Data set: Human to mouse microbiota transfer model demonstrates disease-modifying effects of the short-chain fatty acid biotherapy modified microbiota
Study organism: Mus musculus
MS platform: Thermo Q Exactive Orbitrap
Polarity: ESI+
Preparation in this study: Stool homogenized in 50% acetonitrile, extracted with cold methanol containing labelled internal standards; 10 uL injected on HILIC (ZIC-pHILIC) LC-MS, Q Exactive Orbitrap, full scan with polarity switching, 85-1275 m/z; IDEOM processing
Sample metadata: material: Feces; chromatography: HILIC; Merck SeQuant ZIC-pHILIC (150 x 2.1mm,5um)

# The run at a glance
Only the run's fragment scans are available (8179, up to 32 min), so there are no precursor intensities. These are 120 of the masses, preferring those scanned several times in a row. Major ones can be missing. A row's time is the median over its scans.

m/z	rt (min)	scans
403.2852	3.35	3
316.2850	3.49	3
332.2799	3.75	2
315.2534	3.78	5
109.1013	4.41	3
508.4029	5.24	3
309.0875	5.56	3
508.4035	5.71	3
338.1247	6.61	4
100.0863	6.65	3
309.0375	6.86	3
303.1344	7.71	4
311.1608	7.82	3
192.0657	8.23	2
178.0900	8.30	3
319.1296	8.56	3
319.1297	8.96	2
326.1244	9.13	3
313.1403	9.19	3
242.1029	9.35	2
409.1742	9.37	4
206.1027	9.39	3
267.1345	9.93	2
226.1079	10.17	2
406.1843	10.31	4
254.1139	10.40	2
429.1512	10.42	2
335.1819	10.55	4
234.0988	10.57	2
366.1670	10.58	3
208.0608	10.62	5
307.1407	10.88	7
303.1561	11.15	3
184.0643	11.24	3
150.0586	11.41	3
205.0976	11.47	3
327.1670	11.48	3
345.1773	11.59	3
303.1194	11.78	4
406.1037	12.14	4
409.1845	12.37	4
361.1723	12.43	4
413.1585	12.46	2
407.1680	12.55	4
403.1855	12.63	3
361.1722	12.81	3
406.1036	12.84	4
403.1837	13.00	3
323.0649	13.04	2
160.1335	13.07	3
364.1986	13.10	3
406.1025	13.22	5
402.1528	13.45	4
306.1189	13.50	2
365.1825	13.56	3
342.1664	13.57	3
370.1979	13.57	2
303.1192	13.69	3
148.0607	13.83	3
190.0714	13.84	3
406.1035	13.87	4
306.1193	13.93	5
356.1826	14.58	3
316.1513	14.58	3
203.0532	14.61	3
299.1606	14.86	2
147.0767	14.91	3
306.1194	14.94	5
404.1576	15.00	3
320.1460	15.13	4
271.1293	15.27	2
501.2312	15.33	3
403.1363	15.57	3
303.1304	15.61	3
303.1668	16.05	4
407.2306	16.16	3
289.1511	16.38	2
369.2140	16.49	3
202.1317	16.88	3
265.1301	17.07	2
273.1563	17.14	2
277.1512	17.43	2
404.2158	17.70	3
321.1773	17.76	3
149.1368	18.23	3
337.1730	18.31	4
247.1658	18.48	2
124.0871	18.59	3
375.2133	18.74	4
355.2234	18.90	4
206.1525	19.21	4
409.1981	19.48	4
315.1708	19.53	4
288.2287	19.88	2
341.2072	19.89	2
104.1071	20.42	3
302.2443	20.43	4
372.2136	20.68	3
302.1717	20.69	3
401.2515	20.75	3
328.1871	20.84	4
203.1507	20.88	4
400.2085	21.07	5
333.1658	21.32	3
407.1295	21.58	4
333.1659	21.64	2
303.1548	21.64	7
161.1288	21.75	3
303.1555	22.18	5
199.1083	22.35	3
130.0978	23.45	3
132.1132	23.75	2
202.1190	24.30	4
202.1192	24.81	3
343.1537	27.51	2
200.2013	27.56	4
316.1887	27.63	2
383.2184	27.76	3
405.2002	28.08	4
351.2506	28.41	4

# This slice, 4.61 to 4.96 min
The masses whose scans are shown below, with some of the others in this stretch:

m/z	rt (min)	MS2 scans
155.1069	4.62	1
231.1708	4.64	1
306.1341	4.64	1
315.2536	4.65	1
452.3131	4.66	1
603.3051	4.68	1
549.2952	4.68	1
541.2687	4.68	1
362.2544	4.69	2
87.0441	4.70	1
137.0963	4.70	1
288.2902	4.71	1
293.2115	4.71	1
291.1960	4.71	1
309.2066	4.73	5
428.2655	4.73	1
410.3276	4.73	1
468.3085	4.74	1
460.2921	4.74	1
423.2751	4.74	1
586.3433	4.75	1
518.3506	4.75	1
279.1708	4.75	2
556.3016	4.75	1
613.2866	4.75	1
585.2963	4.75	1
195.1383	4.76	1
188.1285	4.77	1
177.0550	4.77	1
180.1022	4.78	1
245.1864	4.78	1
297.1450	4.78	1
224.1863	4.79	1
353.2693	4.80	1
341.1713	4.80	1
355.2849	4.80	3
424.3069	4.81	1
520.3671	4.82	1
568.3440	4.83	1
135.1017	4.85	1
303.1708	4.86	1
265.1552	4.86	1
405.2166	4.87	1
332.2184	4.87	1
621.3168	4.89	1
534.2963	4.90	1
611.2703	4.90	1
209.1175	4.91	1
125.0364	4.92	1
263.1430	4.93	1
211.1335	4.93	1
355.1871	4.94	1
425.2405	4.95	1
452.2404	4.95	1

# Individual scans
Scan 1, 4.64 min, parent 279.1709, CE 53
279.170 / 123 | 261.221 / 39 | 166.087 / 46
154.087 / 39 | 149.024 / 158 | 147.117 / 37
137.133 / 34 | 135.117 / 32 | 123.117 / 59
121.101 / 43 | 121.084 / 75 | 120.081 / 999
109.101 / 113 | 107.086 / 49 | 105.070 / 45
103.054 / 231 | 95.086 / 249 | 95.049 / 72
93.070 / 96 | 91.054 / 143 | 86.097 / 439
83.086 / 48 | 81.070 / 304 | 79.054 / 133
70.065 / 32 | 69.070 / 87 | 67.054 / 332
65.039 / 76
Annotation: Best ion formula, uncertain: C15H23N2O3+. This spectrum alone may not be enough to confirm it. Estimated probability 0.82. The spectrum may be mixed.
Fragment ions:
- m/z 65.039 C5H5+
- m/z 67.054 C5H7+
- m/z 69.070 C5H9+
- m/z 79.054 C6H7+
- m/z 81.070 C6H9+
- m/z 83.086 C6H11+
- m/z 86.097 C5H12N+
- m/z 91.054 C7H7+
- m/z 93.070 C7H9+
- m/z 95.049 C6H7O+
- m/z 95.086 C7H11+
- m/z 103.054 C8H7+
- m/z 105.070 C8H9+
- m/z 107.086 C8H11+
- m/z 109.101 C8H13+
- m/z 120.081 C8H10N+
- m/z 121.101 C9H13+
- m/z 123.117 C9H15+
- m/z 149.024 C8H5O3+
- m/z 166.087 C9H12NO2+
- m/z 279.170 C15H23N2O3+ precursor

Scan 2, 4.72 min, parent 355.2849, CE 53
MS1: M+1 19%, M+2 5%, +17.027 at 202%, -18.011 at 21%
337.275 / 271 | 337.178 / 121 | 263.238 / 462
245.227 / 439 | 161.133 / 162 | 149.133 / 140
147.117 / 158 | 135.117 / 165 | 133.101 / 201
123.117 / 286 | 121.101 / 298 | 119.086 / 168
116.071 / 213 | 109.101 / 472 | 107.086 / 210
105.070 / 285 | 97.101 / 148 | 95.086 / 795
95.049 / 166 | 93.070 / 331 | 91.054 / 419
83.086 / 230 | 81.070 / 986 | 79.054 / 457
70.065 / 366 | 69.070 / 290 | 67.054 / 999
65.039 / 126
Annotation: Mass differences fit H2O to 337.275. Fragments with one fitting formula: 149.133 C11H17+, 147.117 C11H15+, 135.117 C10H15+, 133.101 C10H13+, 123.117 C9H15+, 121.101 C9H13+, 119.086 C9H11+, 116.071 C5H10NO2+, 109.101 C8H13+, 107.086 C8H11+, 105.070 C8H9+, 97.101 C7H13+, 95.086 C7H11+, 95.049 C6H7O+, 93.070 C7H9+, 91.054 C7H7+, 83.086 C6H11+, 81.070 C6H9+, 79.054 C6H7+, 70.065 C4H8N+, 69.070 C5H9+, 67.054 C5H7+, 65.039 C5H5+. Formula: undetermined. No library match.

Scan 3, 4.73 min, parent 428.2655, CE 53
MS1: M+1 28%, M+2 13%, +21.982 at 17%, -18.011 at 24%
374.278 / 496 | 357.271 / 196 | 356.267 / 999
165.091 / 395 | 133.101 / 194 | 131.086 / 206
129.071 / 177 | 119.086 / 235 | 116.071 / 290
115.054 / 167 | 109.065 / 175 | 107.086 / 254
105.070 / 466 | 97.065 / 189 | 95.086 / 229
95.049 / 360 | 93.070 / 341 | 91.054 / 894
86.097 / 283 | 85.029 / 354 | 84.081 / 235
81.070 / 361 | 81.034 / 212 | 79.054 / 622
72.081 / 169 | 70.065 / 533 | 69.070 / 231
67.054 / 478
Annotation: Best ion formula, uncertain: C22H38NO7+. Estimated probability 0.68.
Fragment ions:
- m/z 67.054 C5H7+
- m/z 69.070 C5H9+
- m/z 70.065 C4H8N+
- m/z 72.081 C4H10N+
- m/z 79.054 C6H7+
- m/z 81.034 C5H5O+
- m/z 81.070 C6H9+
- m/z 84.081 C5H10N+
- m/z 85.029 C4H5O2+
- m/z 86.097 C5H12N+
- m/z 91.054 C7H7+
- m/z 93.070 C7H9+
- m/z 95.049 C6H7O+
- m/z 95.086 C7H11+
- m/z 97.065 C6H9O+
- m/z 105.070 C8H9+
- m/z 107.086 C8H11+
- m/z 109.065 C7H9O+
- m/z 115.054 C9H7+
- m/z 116.071 C5H10NO2+
- m/z 119.086 C9H11+
- m/z 129.071 C10H9+
- m/z 131.086 C10H11+
- m/z 133.101 C10H13+
- m/z 165.091 C10H13O2+

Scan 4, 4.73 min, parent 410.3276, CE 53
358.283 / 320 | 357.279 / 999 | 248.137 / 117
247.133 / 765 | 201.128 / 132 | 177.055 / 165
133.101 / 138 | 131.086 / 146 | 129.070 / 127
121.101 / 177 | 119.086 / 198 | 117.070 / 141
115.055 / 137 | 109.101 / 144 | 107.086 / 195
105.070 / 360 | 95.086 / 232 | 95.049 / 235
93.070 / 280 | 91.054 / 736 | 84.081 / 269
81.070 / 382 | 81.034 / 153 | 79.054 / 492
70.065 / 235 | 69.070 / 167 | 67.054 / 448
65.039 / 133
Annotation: Best ion formula, uncertain: C24H44NO4+. Estimated probability 0.83. The spectrum may be mixed.
Fragment ions:
- m/z 65.039 C5H5+
- m/z 67.054 C5H7+
- m/z 69.070 C5H9+
- m/z 70.065 C4H8N+
- m/z 79.054 C6H7+
- m/z 81.034 C5H5O+
- m/z 81.070 C6H9+
- m/z 84.081 C5H10N+
- m/z 91.054 C7H7+
- m/z 93.070 C7H9+
- m/z 95.049 C6H7O+
- m/z 95.086 C7H11+
- m/z 105.070 C8H9+
- m/z 107.086 C8H11+
- m/z 109.101 C8H13+
- m/z 115.055 C9H7+
- m/z 117.070 C9H9+
- m/z 119.086 C9H11+
- m/z 121.101 C9H13+
- m/z 129.070 C10H9+
- m/z 131.086 C10H11+
- m/z 133.101 C10H13+
- m/z 177.055 C10H9O3+
- m/z 201.128 C14H17O+
- m/z 357.279 C24H37O2+ (loss of 2 H2O + NH3)

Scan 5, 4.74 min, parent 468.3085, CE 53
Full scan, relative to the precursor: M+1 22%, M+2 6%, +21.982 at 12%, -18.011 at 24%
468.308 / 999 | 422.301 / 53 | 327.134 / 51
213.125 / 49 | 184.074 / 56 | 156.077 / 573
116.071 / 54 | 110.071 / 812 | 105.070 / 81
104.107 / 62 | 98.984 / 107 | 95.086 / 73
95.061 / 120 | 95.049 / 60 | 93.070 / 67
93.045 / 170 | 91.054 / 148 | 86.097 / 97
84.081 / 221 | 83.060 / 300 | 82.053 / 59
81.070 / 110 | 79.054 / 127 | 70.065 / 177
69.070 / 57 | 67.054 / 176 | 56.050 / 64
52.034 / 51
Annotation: Best ion formula, uncertain: C24H42N3O6+. Estimated probability 0.76.
Fragment ions:
- m/z 56.050 C3H6N+
- m/z 67.054 C5H7+
- m/z 69.070 C5H9+
- m/z 70.065 C4H8N+
- m/z 79.054 C6H7+
- m/z 81.070 C6H9+
- m/z 83.060 C4H7N2+
- m/z 84.081 C5H10N+
- m/z 86.097 C5H12N+
- m/z 91.054 C7H7+
- m/z 93.045 C5H5N2+
- m/z 93.070 C7H9+
- m/z 95.049 C6H7O+
- m/z 95.061 C5H7N2+
- m/z 95.086 C7H11+
- m/z 104.107 C5H14NO+
- m/z 105.070 C8H9+
- m/z 110.071 C5H8N3+
- m/z 116.071 C5H10NO2+
- m/z 156.077 C6H10N3O2+
- m/z 422.301 C23H40N3O4+ (loss of CH2O2)
- m/z 468.308 C24H42N3O6+ precursor

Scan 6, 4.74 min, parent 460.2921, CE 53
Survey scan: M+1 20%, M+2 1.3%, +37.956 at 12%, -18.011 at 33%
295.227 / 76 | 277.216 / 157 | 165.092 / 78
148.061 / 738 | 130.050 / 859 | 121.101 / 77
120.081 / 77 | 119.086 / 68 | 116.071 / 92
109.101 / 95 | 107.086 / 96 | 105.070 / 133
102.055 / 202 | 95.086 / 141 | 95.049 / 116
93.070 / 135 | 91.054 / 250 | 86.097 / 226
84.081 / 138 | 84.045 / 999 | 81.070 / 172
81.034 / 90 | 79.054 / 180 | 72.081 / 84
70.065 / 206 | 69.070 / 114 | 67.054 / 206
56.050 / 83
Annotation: Likely formula C23H41NO8 ([M+H]+, ion C23H42NO8+). Estimated probability 0.82.
Fragment ions:
- m/z 56.050 C3H6N+
- m/z 67.054 C5H7+
- m/z 69.070 C5H9+
- m/z 70.065 C4H8N+
- m/z 72.081 C4H10N+
- m/z 79.054 C6H7+
- m/z 81.034 C5H5O+
- m/z 81.070 C6H9+
- m/z 84.045 C4H6NO+
- m/z 84.081 C5H10N+
- m/z 86.097 C5H12N+
- m/z 91.054 C7H7+
- m/z 93.070 C7H9+
- m/z 95.049 C6H7O+
- m/z 95.086 C7H11+
- m/z 102.055 C4H8NO2+
- m/z 105.070 C8H9+
- m/z 107.086 C8H11+
- m/z 109.101 C8H13+
- m/z 116.071 C5H10NO2+
- m/z 119.086 C9H11+
- m/z 120.081 C8H10N+
- m/z 121.101 C9H13+
- m/z 130.050 C5H8NO3+
- m/z 148.061 C5H10NO4+
- m/z 165.092 C10H13O2+
- m/z 277.216 C18H29O2+
- m/z 295.227 C18H31O3+

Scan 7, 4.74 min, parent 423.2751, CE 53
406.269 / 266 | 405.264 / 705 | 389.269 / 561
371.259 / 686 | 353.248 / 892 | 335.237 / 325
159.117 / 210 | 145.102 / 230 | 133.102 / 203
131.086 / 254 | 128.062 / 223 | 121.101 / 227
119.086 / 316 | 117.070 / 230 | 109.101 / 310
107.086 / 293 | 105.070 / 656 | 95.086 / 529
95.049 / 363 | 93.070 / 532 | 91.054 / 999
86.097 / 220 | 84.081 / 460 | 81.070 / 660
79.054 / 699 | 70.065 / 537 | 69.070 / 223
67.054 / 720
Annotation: Mass differences fit H2O to 405.264. Fragments with one fitting formula: 159.117 C12H15+, 145.102 C11H13+, 133.102 C10H13+, 131.086 C10H11+, 121.101 C9H13+, 119.086 C9H11+, 117.070 C9H9+, 109.101 C8H13+, 107.086 C8H11+, 105.070 C8H9+, 95.086 C7H11+, 95.049 C6H7O+, 93.070 C7H9+, 91.054 C7H7+, 86.097 C5H12N+, 84.081 C5H10N+, 81.070 C6H9+, 79.054 C6H7+, 70.065 C4H8N+, 69.070 C5H9+, 67.054 C5H7+. Formula: undetermined. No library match. The spectrum may be mixed.

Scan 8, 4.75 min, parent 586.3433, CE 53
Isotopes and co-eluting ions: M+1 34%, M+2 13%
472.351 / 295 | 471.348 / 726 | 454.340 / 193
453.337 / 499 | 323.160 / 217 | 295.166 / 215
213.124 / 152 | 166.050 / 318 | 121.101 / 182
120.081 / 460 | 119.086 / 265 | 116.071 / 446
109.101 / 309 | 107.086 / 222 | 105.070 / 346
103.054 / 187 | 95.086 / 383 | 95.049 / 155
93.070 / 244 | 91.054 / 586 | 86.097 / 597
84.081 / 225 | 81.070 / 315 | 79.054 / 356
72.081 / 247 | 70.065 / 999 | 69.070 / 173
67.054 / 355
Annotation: Best ion formula, uncertain: C26H52NO13+. This spectrum alone may not be enough to confirm it. Estimated probability 0.63.
Fragment ions:
- m/z 67.054 C5H7+
- m/z 69.070 C5H9+
- m/z 79.054 C6H7+
- m/z 81.070 C6H9+
- m/z 91.054 C7H7+
- m/z 93.070 C7H9+
- m/z 95.049 C6H7O+
- m/z 95.086 C7H11+
- m/z 103.054 C8H7+
- m/z 105.070 C8H9+
- m/z 107.086 C8H11+
- m/z 109.101 C8H13+
- m/z 119.086 C9H11+
- m/z 121.101 C9H13+
- m/z 166.050 C8H8NO3+

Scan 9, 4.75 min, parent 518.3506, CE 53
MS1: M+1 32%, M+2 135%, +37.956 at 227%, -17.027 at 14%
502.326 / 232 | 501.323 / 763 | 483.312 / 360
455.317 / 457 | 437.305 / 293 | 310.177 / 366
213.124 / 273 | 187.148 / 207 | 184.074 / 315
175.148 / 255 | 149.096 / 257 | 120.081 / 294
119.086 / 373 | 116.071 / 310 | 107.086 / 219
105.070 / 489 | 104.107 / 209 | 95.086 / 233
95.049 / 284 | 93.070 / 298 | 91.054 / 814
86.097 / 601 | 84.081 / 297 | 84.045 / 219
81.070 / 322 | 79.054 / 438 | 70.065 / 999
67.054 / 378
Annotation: Mass differences fit NH3 to 501.323. Fragments with one fitting formula: 149.096 C10H13O+, 120.081 C8H10N+, 119.086 C9H11+, 116.071 C5H10NO2+, 107.086 C8H11+, 105.070 C8H9+, 104.107 C5H14NO+, 95.086 C7H11+, 95.049 C6H7O+, 93.070 C7H9+, 91.054 C7H7+, 86.097 C5H12N+, 84.081 C5H10N+, 84.045 C4H6NO+, 81.070 C6H9+, 79.054 C6H7+, 70.065 C4H8N+, 67.054 C5H7+. Formula: undetermined. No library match.

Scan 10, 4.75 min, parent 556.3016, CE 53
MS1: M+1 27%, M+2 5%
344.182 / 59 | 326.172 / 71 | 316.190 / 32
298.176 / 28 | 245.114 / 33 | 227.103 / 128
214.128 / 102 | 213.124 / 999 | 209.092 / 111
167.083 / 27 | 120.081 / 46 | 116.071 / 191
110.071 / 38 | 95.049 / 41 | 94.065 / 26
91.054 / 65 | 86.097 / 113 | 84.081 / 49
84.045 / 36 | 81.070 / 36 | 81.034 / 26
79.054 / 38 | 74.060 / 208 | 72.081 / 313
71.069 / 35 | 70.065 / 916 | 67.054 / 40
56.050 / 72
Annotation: Likely formula C25H41N5O9 ([M+H]+, ion C25H42N5O9+). Estimated probability 0.97. Likely class: Polypeptides.
Chance of each structure for C25H41N5O9 [M+H]+:
- 0.20 CC(=O)NC(C(=O)NC(C(=O)NC(C(=O)N1CCCC1C(=O)N1CCCC1C(=O)O)C(C)C)C(C)O)C(C)O (in silico)
- 0.80 not listed
Fragment ions:
- m/z 56.050 C3H6N+
- m/z 67.054 C5H7+
- m/z 70.065 C4H8N+
- m/z 72.081 C4H10N+
- m/z 74.060 C3H8NO+
- m/z 84.081 C5H10N+
- m/z 86.097 C5H12N+
- m/z 91.054 C7H7+
- m/z 95.049 C6H7O+
- m/z 116.071 C5H10NO2+
- m/z 120.081 C8H10N+
- m/z 209.092 C10H13N2O3+
- m/z 213.124 C10H17N2O3+
- m/z 227.103 C10H15N2O4+
- m/z 326.172 C15H24N3O5+
- m/z 344.182 C15H26N3O6+

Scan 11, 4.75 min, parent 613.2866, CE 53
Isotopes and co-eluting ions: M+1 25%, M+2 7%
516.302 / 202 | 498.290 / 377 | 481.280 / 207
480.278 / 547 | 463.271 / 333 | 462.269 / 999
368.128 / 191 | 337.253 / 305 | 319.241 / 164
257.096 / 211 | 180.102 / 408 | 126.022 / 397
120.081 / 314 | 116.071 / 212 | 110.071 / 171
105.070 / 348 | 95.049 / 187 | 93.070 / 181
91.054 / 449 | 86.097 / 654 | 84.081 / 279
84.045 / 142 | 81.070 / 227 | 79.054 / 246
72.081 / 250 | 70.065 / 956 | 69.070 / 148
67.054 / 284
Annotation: Fragments with one fitting formula: 120.081 C8H10N+, 116.071 C5H10NO2+, 110.071 C5H8N3+, 105.070 C8H9+, 95.049 C6H7O+, 93.070 C7H9+, 91.054 C7H7+, 86.097 C5H12N+, 84.081 C5H10N+, 84.045 C4H6NO+, 81.070 C6H9+, 79.054 C6H7+, 72.081 C4H10N+, 70.065 C4H8N+, 69.070 C5H9+, 67.054 C5H7+. Formula: undetermined. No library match.

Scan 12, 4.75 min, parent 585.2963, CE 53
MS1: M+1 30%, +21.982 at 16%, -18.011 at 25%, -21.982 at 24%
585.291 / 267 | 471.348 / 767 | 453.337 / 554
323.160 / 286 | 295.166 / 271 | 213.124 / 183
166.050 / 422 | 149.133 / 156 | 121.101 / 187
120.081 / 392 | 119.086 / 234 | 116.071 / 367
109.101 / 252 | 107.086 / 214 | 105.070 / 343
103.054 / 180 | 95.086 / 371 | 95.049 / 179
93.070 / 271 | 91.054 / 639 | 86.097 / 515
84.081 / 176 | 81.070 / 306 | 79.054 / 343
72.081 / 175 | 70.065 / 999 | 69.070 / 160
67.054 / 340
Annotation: Fragments with one fitting formula: 149.133 C11H17+, 121.101 C9H13+, 120.081 C8H10N+, 119.086 C9H11+, 116.071 C5H10NO2+, 109.101 C8H13+, 107.086 C8H11+, 105.070 C8H9+, 103.054 C8H7+, 95.086 C7H11+, 95.049 C6H7O+, 93.070 C7H9+, 91.054 C7H7+, 86.097 C5H12N+, 84.081 C5H10N+, 81.070 C6H9+, 79.054 C6H7+, 72.081 C4H10N+, 70.065 C4H8N+, 69.070 C5H9+, 67.054 C5H7+. Formula: undetermined. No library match.

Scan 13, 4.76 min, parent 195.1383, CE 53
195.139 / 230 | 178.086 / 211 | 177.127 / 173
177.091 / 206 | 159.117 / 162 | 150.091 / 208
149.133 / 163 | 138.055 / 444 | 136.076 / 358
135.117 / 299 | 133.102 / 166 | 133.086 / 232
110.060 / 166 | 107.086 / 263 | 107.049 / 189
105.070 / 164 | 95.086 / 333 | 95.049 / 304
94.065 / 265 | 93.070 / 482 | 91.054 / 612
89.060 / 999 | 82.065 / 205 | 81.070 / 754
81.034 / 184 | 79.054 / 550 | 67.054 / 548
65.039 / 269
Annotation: Composition C12H19O2+; not identified further. Estimated probability 1.00.
Fragment ions:
- m/z 65.039 C5H5+
- m/z 67.054 C5H7+
- m/z 79.054 C6H7+
- m/z 81.034 C5H5O+
- m/z 81.070 C6H9+
- m/z 91.054 C7H7+
- m/z 93.070 C7H9+
- m/z 95.049 C6H7O+
- m/z 95.086 C7H11+
- m/z 105.070 C8H9+ (loss of C4H10O2)
- m/z 107.049 C7H7O+ (loss of C5H12O)
- m/z 107.086 C8H11+ (loss of C4H8O2)
- m/z 133.102 C10H13+ (loss of C2H6O2)
- m/z 135.117 C10H15+ (loss of C2H4O2)
- m/z 149.133 C11H17+ (loss of CH2O2)
- m/z 159.117 C12H15+ (loss of 2 H2O)
- m/z 177.127 C12H17O+ (loss of H2O)
- m/z 195.139 C12H19O2+ precursor

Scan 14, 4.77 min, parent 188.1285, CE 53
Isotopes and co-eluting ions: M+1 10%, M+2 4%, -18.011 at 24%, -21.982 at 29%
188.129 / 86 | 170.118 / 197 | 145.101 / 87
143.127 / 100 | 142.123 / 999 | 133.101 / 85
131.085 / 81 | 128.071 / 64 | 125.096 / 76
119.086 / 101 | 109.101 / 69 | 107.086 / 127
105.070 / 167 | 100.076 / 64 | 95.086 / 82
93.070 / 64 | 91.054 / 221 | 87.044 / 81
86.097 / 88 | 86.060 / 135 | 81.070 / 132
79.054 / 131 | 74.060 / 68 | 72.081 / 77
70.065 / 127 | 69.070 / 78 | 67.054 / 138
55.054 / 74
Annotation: Likely formula C9H17NO3 ([M+H]+, ion C9H18NO3+). Estimated probability 0.92.
Fragment ions:
- m/z 55.054 C4H7+
- m/z 67.054 C5H7+
- m/z 69.070 C5H9+
- m/z 70.065 C4H8N+
- m/z 72.081 C4H10N+
- m/z 74.060 C3H8NO+
- m/z 79.054 C6H7+
- m/z 81.070 C6H9+
- m/z 86.060 C4H8NO+
- m/z 86.097 C5H12N+
- m/z 87.044 C4H7O2+
- m/z 91.054 C7H7+
- m/z 93.070 C7H9+
- m/z 95.086 C7H11+ (loss of C2H7NO3)
- m/z 100.076 C5H10NO+ (loss of C4H8O2)
- m/z 105.070 C8H9+
- m/z 107.086 C8H11+
- m/z 109.101 C8H13+ (loss of CH5NO3)
- m/z 125.096 C8H13O+ (loss of CH5NO2)
- m/z 128.071 C6H10NO2+ (loss of C3H8O)
- m/z 142.123 C8H16NO+ (loss of CH2O2)
- m/z 170.118 C9H16NO2+ (loss of H2O)
- m/z 188.129 C9H18NO3+ precursor

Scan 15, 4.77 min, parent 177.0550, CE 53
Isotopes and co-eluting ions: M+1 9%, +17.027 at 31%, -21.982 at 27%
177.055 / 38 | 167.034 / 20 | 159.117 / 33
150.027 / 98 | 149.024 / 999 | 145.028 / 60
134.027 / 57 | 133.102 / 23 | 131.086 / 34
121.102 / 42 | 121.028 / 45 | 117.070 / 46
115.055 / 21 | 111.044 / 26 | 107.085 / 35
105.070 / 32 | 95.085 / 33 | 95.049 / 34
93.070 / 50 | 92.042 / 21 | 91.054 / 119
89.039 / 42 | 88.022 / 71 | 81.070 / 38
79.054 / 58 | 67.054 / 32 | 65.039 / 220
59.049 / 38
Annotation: Likely formula C10H8O3 ([M+H]+, ion C10H9O3+). Estimated probability 0.76.
Fragment ions:
- m/z 65.039 C5H5+
- m/z 79.054 C6H7+ (loss of C4H2O3)
- m/z 89.039 C7H5+ (loss of C3H4O3)
- m/z 91.054 C7H7+ (loss of C3H2O3)
- m/z 93.070 C7H9+ (loss of C3O3)
- m/z 121.028 C7H5O2+ (loss of C3H4O)
- m/z 145.028 C9H5O2+ (loss of CH4O)
- m/z 149.024 C8H5O3+ (loss of C2H4)
- m/z 177.055 C10H9O3+ precursor

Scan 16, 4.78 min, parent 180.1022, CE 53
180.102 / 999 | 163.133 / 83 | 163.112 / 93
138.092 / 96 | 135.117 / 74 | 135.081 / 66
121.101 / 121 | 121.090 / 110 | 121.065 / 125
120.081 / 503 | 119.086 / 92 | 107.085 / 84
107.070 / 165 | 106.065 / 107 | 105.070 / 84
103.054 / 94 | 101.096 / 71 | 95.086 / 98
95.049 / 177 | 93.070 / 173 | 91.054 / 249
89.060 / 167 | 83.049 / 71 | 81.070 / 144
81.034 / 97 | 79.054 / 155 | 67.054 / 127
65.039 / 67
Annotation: Likely formula C10H13NO2 ([M+H]+, ion C10H14NO2+). Estimated probability 0.84. The spectrum may be mixed.
Fragment ions:
- m/z 65.039 C5H5+
- m/z 67.054 C5H7+
- m/z 79.054 C6H7+
- m/z 81.034 C5H5O+ (loss of C5H9NO)
- m/z 81.070 C6H9+ (loss of C4H5NO2)
- m/z 83.049 C5H7O+ (loss of C5H7NO)
- m/z 91.054 C7H7+ (loss of C3H7NO2)
- m/z 93.070 C7H9+ (loss of C3H5NO2)
- m/z 95.049 C6H7O+ (loss of C4H7NO)
- m/z 95.086 C7H11+ (loss of C3H3NO2)
- m/z 103.054 C8H7+ (loss of C2H7NO2)
- m/z 105.070 C8H9+ (loss of C2H5NO2)
- m/z 106.065 C7H8N+ (loss of C3H6O2)
- m/z 107.085 C8H11+ (loss of C2H3NO2)
- m/z 119.086 C9H11+ (loss of CH3NO2)
- m/z 120.081 C8H10N+ (loss of C2H4O2)
- m/z 121.065 C8H9O+ (loss of C2H5NO)
- m/z 121.090 C8H11N+•
- m/z 121.101 C9H13+ (loss of CHNO2)
- m/z 135.081 C9H11O+ (loss of CH3NO)
- m/z 138.092 C8H12NO+ (loss of C2H2O)
- m/z 180.102 C10H14NO2+ precursor

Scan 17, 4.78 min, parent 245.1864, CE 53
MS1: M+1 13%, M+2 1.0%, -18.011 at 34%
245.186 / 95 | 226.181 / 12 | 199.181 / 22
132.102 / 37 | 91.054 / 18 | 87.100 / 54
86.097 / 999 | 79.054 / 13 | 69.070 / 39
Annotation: Composition C12H25N2O3+; not identified further. Estimated probability 1.00.
Fragment ions:
- m/z 86.097 C5H12N+
- m/z 245.186 C12H25N2O3+ precursor

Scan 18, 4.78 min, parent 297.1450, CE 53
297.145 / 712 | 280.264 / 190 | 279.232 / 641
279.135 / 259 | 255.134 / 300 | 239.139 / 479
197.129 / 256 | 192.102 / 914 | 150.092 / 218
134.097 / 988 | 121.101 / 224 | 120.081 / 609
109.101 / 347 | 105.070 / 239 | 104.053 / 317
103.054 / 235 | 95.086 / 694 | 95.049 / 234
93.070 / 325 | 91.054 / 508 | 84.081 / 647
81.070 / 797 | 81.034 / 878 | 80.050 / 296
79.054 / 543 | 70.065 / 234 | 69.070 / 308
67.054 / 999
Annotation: Best ion formula, uncertain: C14H21N2O5+. Estimated probability 0.61. The spectrum may be mixed.
Fragment ions:
- m/z 67.054 C5H7+
- m/z 69.070 C5H9+
- m/z 70.065 C4H8N+
- m/z 79.054 C6H7+
- m/z 80.050 C5H6N+
- m/z 81.034 C5H5O+
- m/z 81.070 C6H9+
- m/z 84.081 C5H10N+
- m/z 91.054 C7H7+
- m/z 93.070 C7H9+
- m/z 95.049 C6H7O+
- m/z 95.086 C7H11+
- m/z 103.054 C8H7+
- m/z 105.070 C8H9+
- m/z 109.101 C8H13+
- m/z 120.081 C8H10N+
- m/z 121.101 C9H13+
- m/z 134.097 C9H12N+
- m/z 150.092 C9H12NO+
- m/z 192.102 C11H14NO2+
- m/z 197.129 C10H17N2O2+
- m/z 239.139 C12H19N2O3+ (loss of C2H2O2)
- m/z 255.134 C12H19N2O4+ (loss of C2H2O)
- m/z 279.135 C14H19N2O4+ (loss of H2O)
- m/z 297.145 C14H21N2O5+ precursor

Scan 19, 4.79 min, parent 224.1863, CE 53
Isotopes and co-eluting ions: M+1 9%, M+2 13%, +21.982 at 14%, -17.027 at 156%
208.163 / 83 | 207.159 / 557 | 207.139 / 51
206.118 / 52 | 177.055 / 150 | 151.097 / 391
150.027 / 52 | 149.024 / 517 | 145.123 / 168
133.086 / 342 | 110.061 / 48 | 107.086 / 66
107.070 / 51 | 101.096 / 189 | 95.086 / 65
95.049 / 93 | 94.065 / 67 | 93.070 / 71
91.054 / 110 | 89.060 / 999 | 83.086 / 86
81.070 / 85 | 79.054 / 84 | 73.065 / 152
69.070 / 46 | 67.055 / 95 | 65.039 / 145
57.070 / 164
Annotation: Composition C10H26NO4+; not identified further. This ion alone may not settle the call. Estimated probability 0.98.
Fragment ions:
- m/z 57.070 C4H9+
- m/z 65.039 C5H5+
- m/z 67.055 C5H7+
- m/z 69.070 C5H9+
- m/z 73.065 C4H9O+
- m/z 79.054 C6H7+
- m/z 81.070 C6H9+
- m/z 83.086 C6H11+
- m/z 89.060 C4H9O2+
- m/z 91.054 C7H7+
- m/z 93.070 C7H9+
- m/z 95.049 C6H7O+
- m/z 95.086 C7H11+
- m/z 101.096 C6H13O+
- m/z 107.070 C4H11O3+
- m/z 107.086 C8H11+
- m/z 145.123 C8H17O2+
- m/z 151.097 C6H15O4+ (loss of C4H11N)
- m/z 207.159 C10H23O4+ (loss of NH3)

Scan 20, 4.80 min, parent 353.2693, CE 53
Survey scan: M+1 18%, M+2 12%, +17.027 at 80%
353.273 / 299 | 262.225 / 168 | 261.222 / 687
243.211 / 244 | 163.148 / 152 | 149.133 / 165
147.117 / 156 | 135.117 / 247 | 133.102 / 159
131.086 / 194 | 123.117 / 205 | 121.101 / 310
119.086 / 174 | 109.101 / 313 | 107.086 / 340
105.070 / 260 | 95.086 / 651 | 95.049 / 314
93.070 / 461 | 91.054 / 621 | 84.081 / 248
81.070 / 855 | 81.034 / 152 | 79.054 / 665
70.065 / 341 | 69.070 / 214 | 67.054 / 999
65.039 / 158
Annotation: Fragments with one fitting formula: 163.148 C12H19+, 149.133 C11H17+, 147.117 C11H15+, 135.117 C10H15+, 133.102 C10H13+, 131.086 C10H11+, 123.117 C9H15+, 121.101 C9H13+, 119.086 C9H11+, 109.101 C8H13+, 107.086 C8H11+, 105.070 C8H9+, 95.086 C7H11+, 95.049 C6H7O+, 93.070 C7H9+, 91.054 C7H7+, 84.081 C5H10N+, 81.070 C6H9+, 81.034 C5H5O+, 79.054 C6H7+, 70.065 C4H8N+, 69.070 C5H9+, 67.054 C5H7+, 65.039 C5H5+. Formula: undetermined. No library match.

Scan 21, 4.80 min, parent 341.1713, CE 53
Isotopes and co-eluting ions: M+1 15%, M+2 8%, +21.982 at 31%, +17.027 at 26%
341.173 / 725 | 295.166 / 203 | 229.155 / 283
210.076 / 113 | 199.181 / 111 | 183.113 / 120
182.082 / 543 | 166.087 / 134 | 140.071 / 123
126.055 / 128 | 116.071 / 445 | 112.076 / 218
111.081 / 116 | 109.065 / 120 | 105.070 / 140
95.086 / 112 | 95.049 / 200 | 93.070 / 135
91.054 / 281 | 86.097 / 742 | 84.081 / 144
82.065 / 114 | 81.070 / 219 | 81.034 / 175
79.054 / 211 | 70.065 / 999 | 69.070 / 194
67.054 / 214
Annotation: Composition C16H25N2O6+; not identified further. Estimated probability 1.00.
Fragment ions:
- m/z 67.054 C5H7+
- m/z 69.070 C5H9+
- m/z 70.065 C4H8N+
- m/z 79.054 C6H7+
- m/z 81.034 C5H5O+
- m/z 81.070 C6H9+
- m/z 82.065 C5H8N+
- m/z 84.081 C5H10N+
- m/z 86.097 C5H12N+
- m/z 91.054 C7H7+
- m/z 93.070 C7H9+
- m/z 95.049 C6H7O+
- m/z 95.086 C7H11+
- m/z 105.070 C8H9+
- m/z 109.065 C7H9O+
- m/z 111.081 C7H11O+
- m/z 112.076 C6H10NO+
- m/z 116.071 C5H10NO2+
- m/z 126.055 C6H8NO2+
- m/z 140.071 C7H10NO2+
- m/z 166.087 C9H12NO2+
- m/z 182.082 C9H12NO3+
- m/z 183.113 C9H15N2O2+
- m/z 210.076 C10H12NO4+
- m/z 229.155 C11H21N2O3+
- m/z 295.166 C15H23N2O4+ (loss of CH2O2)
- m/z 341.173 C16H25N2O6+ precursor

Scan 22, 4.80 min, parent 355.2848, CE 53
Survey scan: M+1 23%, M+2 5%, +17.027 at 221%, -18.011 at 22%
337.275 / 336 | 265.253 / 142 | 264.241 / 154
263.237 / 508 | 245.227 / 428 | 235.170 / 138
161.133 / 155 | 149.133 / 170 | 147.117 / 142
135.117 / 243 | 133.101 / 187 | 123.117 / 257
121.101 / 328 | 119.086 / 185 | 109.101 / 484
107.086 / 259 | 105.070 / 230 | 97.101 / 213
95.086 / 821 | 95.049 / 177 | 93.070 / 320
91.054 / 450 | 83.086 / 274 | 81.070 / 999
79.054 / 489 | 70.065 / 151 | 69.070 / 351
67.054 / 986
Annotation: Mass differences fit H2O to 337.275. Fragments with one fitting formula: 149.133 C11H17+, 147.117 C11H15+, 135.117 C10H15+, 133.101 C10H13+, 123.117 C9H15+, 121.101 C9H13+, 119.086 C9H11+, 109.101 C8H13+, 107.086 C8H11+, 105.070 C8H9+, 97.101 C7H13+, 95.086 C7H11+, 95.049 C6H7O+, 93.070 C7H9+, 91.054 C7H7+, 83.086 C6H11+, 81.070 C6H9+, 79.054 C6H7+, 70.065 C4H8N+, 69.070 C5H9+, 67.054 C5H7+. Formula: undetermined. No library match.

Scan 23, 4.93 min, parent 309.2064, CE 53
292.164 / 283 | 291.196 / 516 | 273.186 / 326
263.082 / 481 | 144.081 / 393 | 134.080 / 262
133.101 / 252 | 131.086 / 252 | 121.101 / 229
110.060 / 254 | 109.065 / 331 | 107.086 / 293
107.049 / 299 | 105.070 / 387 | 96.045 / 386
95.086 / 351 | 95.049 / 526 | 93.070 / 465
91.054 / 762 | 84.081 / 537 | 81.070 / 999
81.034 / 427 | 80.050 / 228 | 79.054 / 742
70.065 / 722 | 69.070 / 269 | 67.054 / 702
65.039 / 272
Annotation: Mass differences fit H2O to 291.196, 2 H2O to 273.186. Fragments with one fitting formula: 144.081 C10H10N+, 133.101 C10H13+, 131.086 C10H11+, 121.101 C9H13+, 109.065 C7H9O+, 107.086 C8H11+, 107.049 C7H7O+, 105.070 C8H9+, 96.045 C5H6NO+, 95.086 C7H11+, 95.049 C6H7O+, 93.070 C7H9+, 91.054 C7H7+, 84.081 C5H10N+, 81.070 C6H9+, 81.034 C5H5O+, 80.050 C5H6N+, 79.054 C6H7+, 70.065 C4H8N+, 69.070 C5H9+, 67.054 C5H7+, 65.039 C5H5+. Formula: undetermined. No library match. The spectrum may be mixed.

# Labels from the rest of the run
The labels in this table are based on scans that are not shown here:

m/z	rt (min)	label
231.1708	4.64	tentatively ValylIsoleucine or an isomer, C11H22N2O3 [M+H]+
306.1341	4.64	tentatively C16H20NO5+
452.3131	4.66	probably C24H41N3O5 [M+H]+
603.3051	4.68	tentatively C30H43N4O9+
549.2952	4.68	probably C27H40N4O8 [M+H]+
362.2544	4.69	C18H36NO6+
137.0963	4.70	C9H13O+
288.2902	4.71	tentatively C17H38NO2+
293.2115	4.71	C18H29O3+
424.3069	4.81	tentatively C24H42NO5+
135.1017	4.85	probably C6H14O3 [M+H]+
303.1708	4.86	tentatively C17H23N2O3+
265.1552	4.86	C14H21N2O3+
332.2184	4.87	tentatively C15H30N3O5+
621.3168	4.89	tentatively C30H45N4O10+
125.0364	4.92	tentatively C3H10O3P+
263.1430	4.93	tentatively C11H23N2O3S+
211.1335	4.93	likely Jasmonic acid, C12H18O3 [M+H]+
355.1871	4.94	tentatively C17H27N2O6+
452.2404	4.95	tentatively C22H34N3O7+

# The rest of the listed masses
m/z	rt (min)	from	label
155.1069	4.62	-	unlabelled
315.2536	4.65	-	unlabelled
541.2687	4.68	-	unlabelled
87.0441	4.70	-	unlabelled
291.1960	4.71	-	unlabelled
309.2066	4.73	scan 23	unlabelled
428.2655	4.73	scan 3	tentatively C22H38NO7+
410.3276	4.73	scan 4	tentatively C24H44NO4+ (the spectrum may be mixed)
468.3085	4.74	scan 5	tentatively C24H42N3O6+
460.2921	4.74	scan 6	probably C23H41NO8 [M+H]+
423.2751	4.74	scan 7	unlabelled
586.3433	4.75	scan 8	tentatively C26H52NO13+
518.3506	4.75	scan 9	unlabelled
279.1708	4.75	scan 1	tentatively C15H23N2O3+ (the spectrum may be mixed)
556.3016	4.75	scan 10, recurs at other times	probably C25H41N5O9 [M+H]+ (perhaps background, or a peak's tail)
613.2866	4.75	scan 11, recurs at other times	unlabelled (perhaps background, or a peak's tail)
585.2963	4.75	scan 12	unlabelled
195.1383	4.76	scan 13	C12H19O2+
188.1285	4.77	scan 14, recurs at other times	probably C9H17NO3 [M+H]+ (perhaps background, or a peak's tail)
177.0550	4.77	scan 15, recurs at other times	probably C10H8O3 [M+H]+ (perhaps background, or a peak's tail)
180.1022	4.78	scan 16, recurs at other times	probably C10H13NO2 [M+H]+ (the spectrum may be mixed) (perhaps background, or a peak's tail)
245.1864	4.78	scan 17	C12H25N2O3+
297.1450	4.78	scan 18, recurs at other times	tentatively C14H21N2O5+ (the spectrum may be mixed) (perhaps background, or a peak's tail)
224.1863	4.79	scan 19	probably C10H26NO4+
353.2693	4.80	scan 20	unlabelled
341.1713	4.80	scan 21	C16H25N2O6+
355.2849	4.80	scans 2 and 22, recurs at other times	unlabelled (perhaps background, or a peak's tail)
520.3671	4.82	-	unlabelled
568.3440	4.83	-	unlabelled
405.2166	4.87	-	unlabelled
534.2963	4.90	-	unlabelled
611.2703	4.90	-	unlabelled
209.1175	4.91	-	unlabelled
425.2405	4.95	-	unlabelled